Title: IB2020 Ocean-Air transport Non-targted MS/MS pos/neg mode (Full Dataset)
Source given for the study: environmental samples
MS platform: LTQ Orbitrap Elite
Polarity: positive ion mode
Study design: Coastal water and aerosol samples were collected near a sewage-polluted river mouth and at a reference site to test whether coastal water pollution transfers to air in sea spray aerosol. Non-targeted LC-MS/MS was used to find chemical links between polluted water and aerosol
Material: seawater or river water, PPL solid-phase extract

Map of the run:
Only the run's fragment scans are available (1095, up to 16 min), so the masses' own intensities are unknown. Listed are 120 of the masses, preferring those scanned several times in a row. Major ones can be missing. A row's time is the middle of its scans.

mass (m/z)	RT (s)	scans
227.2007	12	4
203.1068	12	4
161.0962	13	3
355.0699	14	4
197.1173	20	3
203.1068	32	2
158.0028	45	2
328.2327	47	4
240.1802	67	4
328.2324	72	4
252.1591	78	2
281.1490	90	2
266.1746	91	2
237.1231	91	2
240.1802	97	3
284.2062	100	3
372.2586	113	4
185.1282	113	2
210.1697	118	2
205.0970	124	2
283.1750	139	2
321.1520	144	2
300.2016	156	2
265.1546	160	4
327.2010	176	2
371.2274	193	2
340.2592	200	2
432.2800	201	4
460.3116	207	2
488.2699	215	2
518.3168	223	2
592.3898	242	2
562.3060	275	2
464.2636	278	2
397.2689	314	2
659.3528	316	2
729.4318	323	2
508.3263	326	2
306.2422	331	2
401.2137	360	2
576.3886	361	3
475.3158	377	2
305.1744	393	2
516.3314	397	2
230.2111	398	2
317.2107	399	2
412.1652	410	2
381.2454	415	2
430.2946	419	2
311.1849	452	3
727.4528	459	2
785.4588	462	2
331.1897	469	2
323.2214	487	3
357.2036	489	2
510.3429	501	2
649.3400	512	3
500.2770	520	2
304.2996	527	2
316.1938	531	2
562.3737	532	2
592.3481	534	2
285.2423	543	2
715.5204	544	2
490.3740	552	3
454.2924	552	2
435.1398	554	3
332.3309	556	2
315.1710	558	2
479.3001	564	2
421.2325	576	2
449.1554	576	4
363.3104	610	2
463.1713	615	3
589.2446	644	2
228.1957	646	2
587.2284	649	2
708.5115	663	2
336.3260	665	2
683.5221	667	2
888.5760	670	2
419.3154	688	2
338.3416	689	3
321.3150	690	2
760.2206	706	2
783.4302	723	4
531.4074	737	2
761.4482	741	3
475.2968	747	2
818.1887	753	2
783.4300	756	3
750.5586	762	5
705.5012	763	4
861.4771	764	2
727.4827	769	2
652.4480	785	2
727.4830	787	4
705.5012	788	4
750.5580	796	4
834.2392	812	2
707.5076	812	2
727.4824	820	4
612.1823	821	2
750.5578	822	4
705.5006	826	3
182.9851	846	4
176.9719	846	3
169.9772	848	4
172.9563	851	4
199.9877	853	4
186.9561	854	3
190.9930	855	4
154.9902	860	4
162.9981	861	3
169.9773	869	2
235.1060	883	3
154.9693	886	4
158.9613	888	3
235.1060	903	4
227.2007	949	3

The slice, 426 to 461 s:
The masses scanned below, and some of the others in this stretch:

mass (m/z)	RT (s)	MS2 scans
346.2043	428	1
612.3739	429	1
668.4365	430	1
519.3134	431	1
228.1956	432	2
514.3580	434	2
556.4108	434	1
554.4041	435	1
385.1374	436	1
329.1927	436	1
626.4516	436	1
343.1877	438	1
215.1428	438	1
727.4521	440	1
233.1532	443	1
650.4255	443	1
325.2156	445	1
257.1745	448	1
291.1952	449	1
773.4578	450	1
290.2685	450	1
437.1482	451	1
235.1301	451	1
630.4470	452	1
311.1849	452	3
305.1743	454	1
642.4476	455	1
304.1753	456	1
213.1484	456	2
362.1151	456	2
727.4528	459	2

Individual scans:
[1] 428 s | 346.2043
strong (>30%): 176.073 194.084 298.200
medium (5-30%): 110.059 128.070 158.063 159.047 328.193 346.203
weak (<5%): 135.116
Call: Best ion formula, uncertain: C17H32NO4S+. Estimated probability 0.87.
Annotated peaks: 346.203 C17H32NO4S+ precursor; 328.193 C17H30NO3S+ (loss of H2O); 298.200 C16H28NO4+ (loss of CH4S); 194.084 C7H16NO3S+; 176.073 C7H14NO2S+; 159.047 C7H11O2S+; 158.063 C7H12NOS+; 135.116 C10H15+; 128.070 C6H10NO2+; 110.059 C6H8NO+

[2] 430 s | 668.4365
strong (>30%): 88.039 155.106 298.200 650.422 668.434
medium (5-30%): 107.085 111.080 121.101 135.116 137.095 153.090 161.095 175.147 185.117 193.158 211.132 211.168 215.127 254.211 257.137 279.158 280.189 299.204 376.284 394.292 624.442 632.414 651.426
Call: The ion is C36H62NO10+. Estimated probability 0.93.
Annotated peaks: 668.434 C36H62NO10+ precursor; 650.422 C36H60NO9+ (loss of H2O); 632.414 C36H58NO8+ (loss of 2 H2O); 624.442 C35H62NO8+ (loss of CO2); 394.292 C23H40NO4+; 376.284 C23H38NO3+; 298.200 C16H28NO4+; 280.189 C16H26NO3+; 279.158 C16H23O4+; 257.137 C13H21O5+; 254.211 C15H28NO2+; 215.127 C11H19O4+; 211.168 C13H23O2+; 211.132 C12H19O3+; 193.158 C13H21O+; 185.117 C10H17O3+; 175.147 C13H19+; 161.095 C11H13O+; 155.106 C9H15O2+; 153.090 C9H13O2+; 137.095 C9H13O+; 135.116 C10H15+; 121.101 C9H13+; 111.080 C7H11O+; 107.085 C8H11+; 88.039 C3H6NO2+

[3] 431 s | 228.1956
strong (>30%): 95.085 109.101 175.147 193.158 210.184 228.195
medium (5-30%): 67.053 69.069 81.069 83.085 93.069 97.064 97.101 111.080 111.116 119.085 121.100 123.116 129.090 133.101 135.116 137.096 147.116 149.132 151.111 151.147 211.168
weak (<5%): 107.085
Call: The ion is C13H26NO2+. Estimated probability 1.00.
Annotated peaks: 228.195 C13H26NO2+ precursor; 211.168 C13H23O2+ (loss of NH3); 210.184 C13H24NO+ (loss of H2O); 193.158 C13H21O+ (loss of H2O + NH3); 175.147 C13H19+ (loss of 2 H2O + NH3); 151.147 C11H19+ (loss of C2H7NO2); 151.111 C10H15O+; 149.132 C11H17+; 147.116 C11H15+; 135.116 C10H15+; 133.101 C10H13+; 129.090 C7H13O2+ (loss of C6H13N); 123.116 C9H15+; 121.100 C9H13+; 119.085 C9H11+; 111.116 C8H15+; 111.080 C7H11O+; 109.101 C8H13+; 107.085 C8H11+; 97.101 C7H13+; 97.064 C6H9O+; 95.085 C7H11+; 93.069 C7H9+; 83.085 C6H11+; 81.069 C6H9+; 69.069 C5H9+; 67.053 C5H7+

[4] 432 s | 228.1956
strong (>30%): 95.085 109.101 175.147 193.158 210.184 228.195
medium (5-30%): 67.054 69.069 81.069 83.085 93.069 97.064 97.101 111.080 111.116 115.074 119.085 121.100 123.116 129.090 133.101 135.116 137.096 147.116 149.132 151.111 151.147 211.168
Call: The ion is C13H26NO2+. Estimated probability 1.00.
Annotated peaks: 228.195 C13H26NO2+ precursor; 211.168 C13H23O2+ (loss of NH3); 210.184 C13H24NO+ (loss of H2O); 193.158 C13H21O+ (loss of H2O + NH3); 175.147 C13H19+ (loss of 2 H2O + NH3); 151.147 C11H19+ (loss of C2H7NO2); 151.111 C10H15O+; 149.132 C11H17+; 147.116 C11H15+; 135.116 C10H15+; 133.101 C10H13+; 129.090 C7H13O2+ (loss of C6H13N); 123.116 C9H15+; 121.100 C9H13+; 119.085 C9H11+; 115.074 C6H11O2+; 111.116 C8H15+; 111.080 C7H11O+; 109.101 C8H13+; 97.101 C7H13+; 97.064 C6H9O+; 95.085 C7H11+; 93.069 C7H9+; 83.085 C6H11+; 81.069 C6H9+; 69.069 C5H9+; 67.054 C5H7+

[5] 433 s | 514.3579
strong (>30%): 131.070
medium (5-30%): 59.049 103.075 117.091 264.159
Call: Likely formula C24H48O10 ([M+NH4]+, ion C24H52NO10+). Estimated probability 0.97.
Annotated peaks: 264.159 C15H22NO3+; 131.070 C6H11O3+; 117.091 C6H13O2+; 103.075 C5H11O2+; 59.049 C3H7O+
Possible structures for C24H48O10 [M+NH4]+ (probability): CC(O)COC(C)COC(C)COC(C)COC(C)COC(C)COC(C)COC(C)C(=O)O (in silico), p=16%; CC(O)COC(C)COC(C)COC(C)C(=O)OC(C)COC(C)COC(C)COC(C)CO, p=8%; CC(O)COC(C)COC(C)COC(C)COC(C)COC(C)COC(C)COCCC(=O)O, p=4%; none of these, p=72%

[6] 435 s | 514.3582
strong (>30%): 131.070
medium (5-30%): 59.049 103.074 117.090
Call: Likely formula C24H48O10 ([M+NH4]+, ion C24H52NO10+). Estimated probability 0.96.
Annotated peaks: 131.070 C6H11O3+; 117.090 C6H13O2+; 103.074 C5H11O2+; 59.049 C3H7O+
Possible structures for C24H48O10 [M+NH4]+ (probability): CC(O)COC(C)COC(C)COC(C)COC(C)COC(C)COC(C)COC(C)C(=O)O (in silico), p=16%; CC(O)COC(C)COC(C)COC(C)C(=O)OC(C)COC(C)COC(C)COC(C)CO, p=8%; CC(O)COC(C)COC(C)COC(C)COC(C)COC(C)COC(C)COCCC(=O)O, p=4%; none of these, p=72%

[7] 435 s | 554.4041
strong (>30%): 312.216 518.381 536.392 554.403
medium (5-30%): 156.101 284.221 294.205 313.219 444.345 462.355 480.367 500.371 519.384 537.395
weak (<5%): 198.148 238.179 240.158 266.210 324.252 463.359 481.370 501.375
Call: Likely formula C31H55NO7 ([M+H]+, ion C31H56NO7+). Estimated probability 0.75.
Annotated peaks: 554.403 C31H56NO7+ precursor; 536.392 C31H54NO6+ (loss of H2O); 518.381 C31H52NO5+ (loss of 2 H2O); 500.371 C31H50NO4+ (loss of 3 H2O); 480.367 C28H50NO5+ (loss of C3H6O2); 462.355 C28H48NO4+ (loss of C3H8O3); 444.345 C28H46NO3+; 324.252 C19H34NO3+; 312.216 C17H30NO4+; 294.205 C17H28NO3+; 284.221 C16H30NO3+; 266.210 C16H28NO2+; 240.158 C13H22NO3+; 238.179 C14H24NO2+; 198.148 C11H20NO2+; 156.101 C8H14NO2+

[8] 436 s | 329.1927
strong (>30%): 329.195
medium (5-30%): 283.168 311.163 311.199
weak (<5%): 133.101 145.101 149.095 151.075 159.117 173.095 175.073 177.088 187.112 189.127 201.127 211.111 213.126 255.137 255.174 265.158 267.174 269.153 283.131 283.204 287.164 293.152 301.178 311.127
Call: Low-mass fragments fit 149.095 C10H13O+, 145.101 C11H13+, 133.101 C10H13+.

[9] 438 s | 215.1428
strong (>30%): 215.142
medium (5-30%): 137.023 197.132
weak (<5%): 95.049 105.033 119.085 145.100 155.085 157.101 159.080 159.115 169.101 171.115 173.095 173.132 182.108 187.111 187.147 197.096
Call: The ion is C15H19O+. Estimated probability 1.00.
Annotated peaks: 215.142 C15H19O+ precursor; 197.132 C15H17+ (loss of H2O); 187.147 C14H19+ (loss of CO); 187.111 C13H15O+ (loss of C2H4); 182.108 C14H14+•; 173.132 C13H17+ (loss of C2H2O); 173.095 C12H13O+ (loss of C3H6); 171.115 C13H15+ (loss of C2H4O); 169.101 C13H13+ (loss of C2H6O); 159.115 C12H15+ (loss of C3H4O); 159.080 C11H11O+ (loss of C4H8); 157.101 C12H13+ (loss of C3H6O); 155.085 C12H11+ (loss of C3H8O); 145.100 C11H13+ (loss of C4H6O); 119.085 C9H11+ (loss of C6H8O); 105.033 C7H5O+; 95.049 C6H7O+

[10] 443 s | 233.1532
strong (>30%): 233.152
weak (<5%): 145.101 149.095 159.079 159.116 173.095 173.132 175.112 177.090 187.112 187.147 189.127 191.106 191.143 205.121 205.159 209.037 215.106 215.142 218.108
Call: The ion is C15H21O2+. Estimated probability 1.00.
Annotated peaks: 233.152 C15H21O2+ precursor; 215.142 C15H19O+ (loss of H2O); 205.121 C13H17O2+ (loss of C2H4); 191.143 C13H19O+ (loss of C2H2O); 191.106 C12H15O2+ (loss of C3H6); 189.127 C13H17O+ (loss of C2H4O); 187.147 C14H19+ (loss of CH2O2); 187.112 C13H15O+ (loss of C2H6O); 177.090 C11H13O2+ (loss of C4H8); 175.112 C12H15O+ (loss of C3H6O); 173.132 C13H17+ (loss of C2H4O2); 173.095 C12H13O+ (loss of C3H8O); 159.116 C12H15+ (loss of C3H6O2); 159.079 C11H11O+ (loss of C4H10O); 149.095 C10H13O+ (loss of C5H8O); 145.101 C11H13+ (loss of C4H8O2)

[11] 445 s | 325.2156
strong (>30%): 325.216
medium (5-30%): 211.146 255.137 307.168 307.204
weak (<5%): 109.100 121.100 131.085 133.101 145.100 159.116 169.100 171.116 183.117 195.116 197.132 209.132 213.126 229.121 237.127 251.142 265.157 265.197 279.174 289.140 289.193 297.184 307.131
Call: The ion is C22H29O2+. Estimated probability 1.00.
Annotated peaks: 325.216 C22H29O2+ precursor; 307.204 C22H27O+ (loss of H2O); 297.184 C20H25O2+ (loss of C2H4); 289.193 C22H25+ (loss of 2 H2O); 279.174 C20H23O+ (loss of C2H6O); 265.157 C19H21O+ (loss of C3H8O); 255.137 C17H19O2+ (loss of C5H10); 251.142 C18H19O+ (loss of C4H10O); 237.127 C17H17O+ (loss of C5H12O); 229.121 C15H17O2+ (loss of C7H12); 213.126 C15H17O+; 211.146 C16H19+; 209.132 C16H17+; 197.132 C15H17+; 195.116 C15H15+; 183.117 C14H15+; 171.116 C13H15+; 169.100 C13H13+; 159.116 C12H15+; 145.100 C11H13+; 133.101 C10H13+; 131.085 C10H11+; 121.100 C9H13+; 109.100 C8H13+

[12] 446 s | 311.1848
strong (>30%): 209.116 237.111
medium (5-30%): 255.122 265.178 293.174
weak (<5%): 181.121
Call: The ion is C17H27O5+. Estimated probability 0.94.
Annotated peaks: 293.174 C17H25O4+ (loss of H2O); 265.178 C16H25O3+ (loss of CH2O2); 255.122 C13H19O5+ (loss of C4H8); 237.111 C13H17O4+ (loss of C4H10O); 209.116 C12H17O3+; 181.121 C11H17O2+

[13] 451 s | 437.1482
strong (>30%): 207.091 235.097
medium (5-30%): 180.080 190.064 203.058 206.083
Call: [M+H]+ of Losartan carboxylic acid (C22H21ClN6O2); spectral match. CCCCc1nc(Cl)c(C(=O)O)n1Cc1ccc(-c2ccccc2-c2nn[nH]n2)cc1.
Annotated peaks: 235.097 C14H11N4+; 207.091 C14H11N2+; 203.058 C8H12ClN2O2+; 190.064 C14H8N+; 180.080 C13H10N+

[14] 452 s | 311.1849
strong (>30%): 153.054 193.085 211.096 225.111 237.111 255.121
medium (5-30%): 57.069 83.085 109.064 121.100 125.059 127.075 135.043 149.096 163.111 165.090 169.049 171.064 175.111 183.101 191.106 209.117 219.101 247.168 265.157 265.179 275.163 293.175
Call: The ion is C17H27O5+. Estimated probability 0.99.
Annotated peaks: 275.163 C17H23O3+ (loss of 2 H2O); 265.179 C16H25O3+ (loss of CH2O2); 255.121 C13H19O5+ (loss of C4H8); 247.168 C16H23O2+ (loss of CH2O2 + H2O); 237.111 C13H17O4+ (loss of C4H10O); 225.111 C12H17O4+ (loss of C5H10O); 211.096 C11H15O4+; 209.117 C12H17O3+; 193.085 C11H13O3+; 191.106 C12H15O2+; 183.101 C10H15O3+; 175.111 C12H15O+; 171.064 C8H11O4+; 169.049 C8H9O4+; 165.090 C10H13O2+; 163.111 C11H15O+; 153.054 C8H9O3+; 149.096 C10H13O+; 135.043 C8H7O2+; 127.075 C7H11O2+; 125.059 C7H9O2+; 121.100 C9H13+; 109.064 C7H9O+; 83.085 C6H11+; 57.069 C4H9+

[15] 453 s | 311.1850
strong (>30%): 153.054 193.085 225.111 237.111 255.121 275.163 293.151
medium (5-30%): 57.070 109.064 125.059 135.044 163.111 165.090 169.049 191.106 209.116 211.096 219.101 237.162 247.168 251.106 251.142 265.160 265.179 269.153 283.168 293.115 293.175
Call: The ion is C17H27O5+. Estimated probability 0.93.
Annotated peaks: 275.163 C17H23O3+ (loss of 2 H2O); 265.179 C16H25O3+ (loss of CH2O2); 255.121 C13H19O5+ (loss of C4H8); 247.168 C16H23O2+ (loss of CH2O2 + H2O); 237.111 C13H17O4+ (loss of C4H10O); 225.111 C12H17O4+ (loss of C5H10O); 211.096 C11H15O4+; 209.116 C12H17O3+; 193.085 C11H13O3+; 191.106 C12H15O2+; 169.049 C8H9O4+; 165.090 C10H13O2+; 163.111 C11H15O+; 153.054 C8H9O3+; 135.044 C8H7O2+; 125.059 C7H9O2+; 109.064 C7H9O+; 57.070 C4H9+

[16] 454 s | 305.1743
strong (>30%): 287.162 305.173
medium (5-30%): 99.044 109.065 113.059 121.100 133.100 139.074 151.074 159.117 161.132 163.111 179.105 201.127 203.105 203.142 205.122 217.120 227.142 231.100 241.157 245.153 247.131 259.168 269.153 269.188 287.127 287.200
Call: The ion is C18H25O4+. Estimated probability 0.99.
Annotated peaks: 305.173 C18H25O4+ precursor; 287.162 C18H23O3+ (loss of H2O); 269.153 C18H21O2+ (loss of 2 H2O); 259.168 C17H23O2+ (loss of CH2O2); 247.131 C15H19O3+ (loss of C3H6O); 245.153 C16H21O2+ (loss of C2H4O2); 241.157 C17H21O+ (loss of CH2O2 + H2O); 231.100 C14H15O3+ (loss of C4H10O); 227.142 C16H19O+ (loss of C2H6O3); 217.120 C14H17O2+ (loss of C4H8O2); 205.122 C13H17O2+; 203.142 C14H19O+; 203.105 C13H15O2+; 201.127 C14H17O+; 179.105 C11H15O2+; 163.111 C11H15O+; 161.132 C12H17+; 159.117 C12H15+; 151.074 C9H11O2+; 139.074 C8H11O2+; 133.100 C10H13+; 121.100 C9H13+; 113.059 C6H9O2+; 109.065 C7H9O+; 99.044 C5H7O2+

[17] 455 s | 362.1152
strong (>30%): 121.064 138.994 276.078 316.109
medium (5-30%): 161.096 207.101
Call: Putatively bezafibrate (C19H20ClNO4, [M+H]+): CC(C)(Oc1ccc(CCNC(=O)c2ccc(Cl)cc2)cc1)C(=O)O.
Annotated peaks: 316.109 C18H19ClNO2+ (loss of CH2O2); 276.078 C15H15ClNO2+ (loss of C4H6O2); 207.101 C12H15O3+; 161.096 C11H13O+; 138.994 C7H4ClO+; 121.064 C8H9O+

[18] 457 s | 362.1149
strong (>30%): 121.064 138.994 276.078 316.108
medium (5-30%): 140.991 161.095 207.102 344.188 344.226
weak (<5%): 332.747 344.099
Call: bezafibrate, C19H20ClNO4, [M+H]+, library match (level 2). SMILES c1cc(OC(C)(C)C(=O)O)ccc1CCNC(=O)c1ccc(Cl)cc1.
Annotated peaks: 316.108 C18H19ClNO2+ (loss of CH2O2); 276.078 C15H15ClNO2+ (loss of C4H6O2); 161.095 C11H13O+; 138.994 C7H4ClO+; 121.064 C8H9O+

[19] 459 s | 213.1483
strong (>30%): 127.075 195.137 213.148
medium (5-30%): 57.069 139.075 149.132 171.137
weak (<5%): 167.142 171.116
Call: The ion is C12H21O3+. Estimated probability 1.00.
Annotated peaks: 213.148 C12H21O3+ precursor; 195.137 C12H19O2+ (loss of H2O); 171.137 C10H19O2+ (loss of C2H2O); 167.142 C11H19O+ (loss of CH2O2); 149.132 C11H17+ (loss of CH2O2 + H2O); 139.075 C8H11O2+ (loss of C4H10O); 127.075 C7H11O2+ (loss of C5H10O); 57.069 C4H9+

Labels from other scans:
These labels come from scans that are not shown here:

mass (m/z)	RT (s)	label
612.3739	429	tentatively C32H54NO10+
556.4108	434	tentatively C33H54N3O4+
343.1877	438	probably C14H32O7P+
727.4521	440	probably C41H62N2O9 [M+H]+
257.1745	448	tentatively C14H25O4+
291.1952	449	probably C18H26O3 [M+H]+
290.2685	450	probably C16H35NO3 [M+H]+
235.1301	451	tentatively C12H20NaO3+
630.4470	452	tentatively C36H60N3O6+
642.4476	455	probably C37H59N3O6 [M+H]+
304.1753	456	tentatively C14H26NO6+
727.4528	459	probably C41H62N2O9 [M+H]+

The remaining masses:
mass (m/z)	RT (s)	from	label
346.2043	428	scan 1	tentatively C17H32NO4S+
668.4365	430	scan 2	C36H62NO10+
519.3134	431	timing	probably [M+Na]+ of the molecule that gives 514.3580 (C24H48O10)
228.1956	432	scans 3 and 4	C13H26NO2+
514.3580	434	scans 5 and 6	probably C24H48O10 [M+NH4]+
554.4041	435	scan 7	probably C31H55NO7 [M+H]+
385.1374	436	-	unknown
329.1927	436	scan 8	unknown
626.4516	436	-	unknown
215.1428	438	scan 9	C15H19O+
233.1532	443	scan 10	C15H21O2+
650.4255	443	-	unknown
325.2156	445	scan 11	C22H29O2+
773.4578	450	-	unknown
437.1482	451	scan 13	putatively Losartan carboxylic acid, C22H21ClN6O2 [M+H]+
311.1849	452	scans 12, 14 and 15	C17H27O5+
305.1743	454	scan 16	C18H25O4+
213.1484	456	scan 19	C12H21O3+
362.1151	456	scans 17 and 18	putatively bezafibrate, C19H20ClNO4 [M+H]+

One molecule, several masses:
- At 434 s, 2 masses probably come from one molecule, C24H48O10: 514.3580 [M+NH4]+ and 519.3134 [M+Na]+.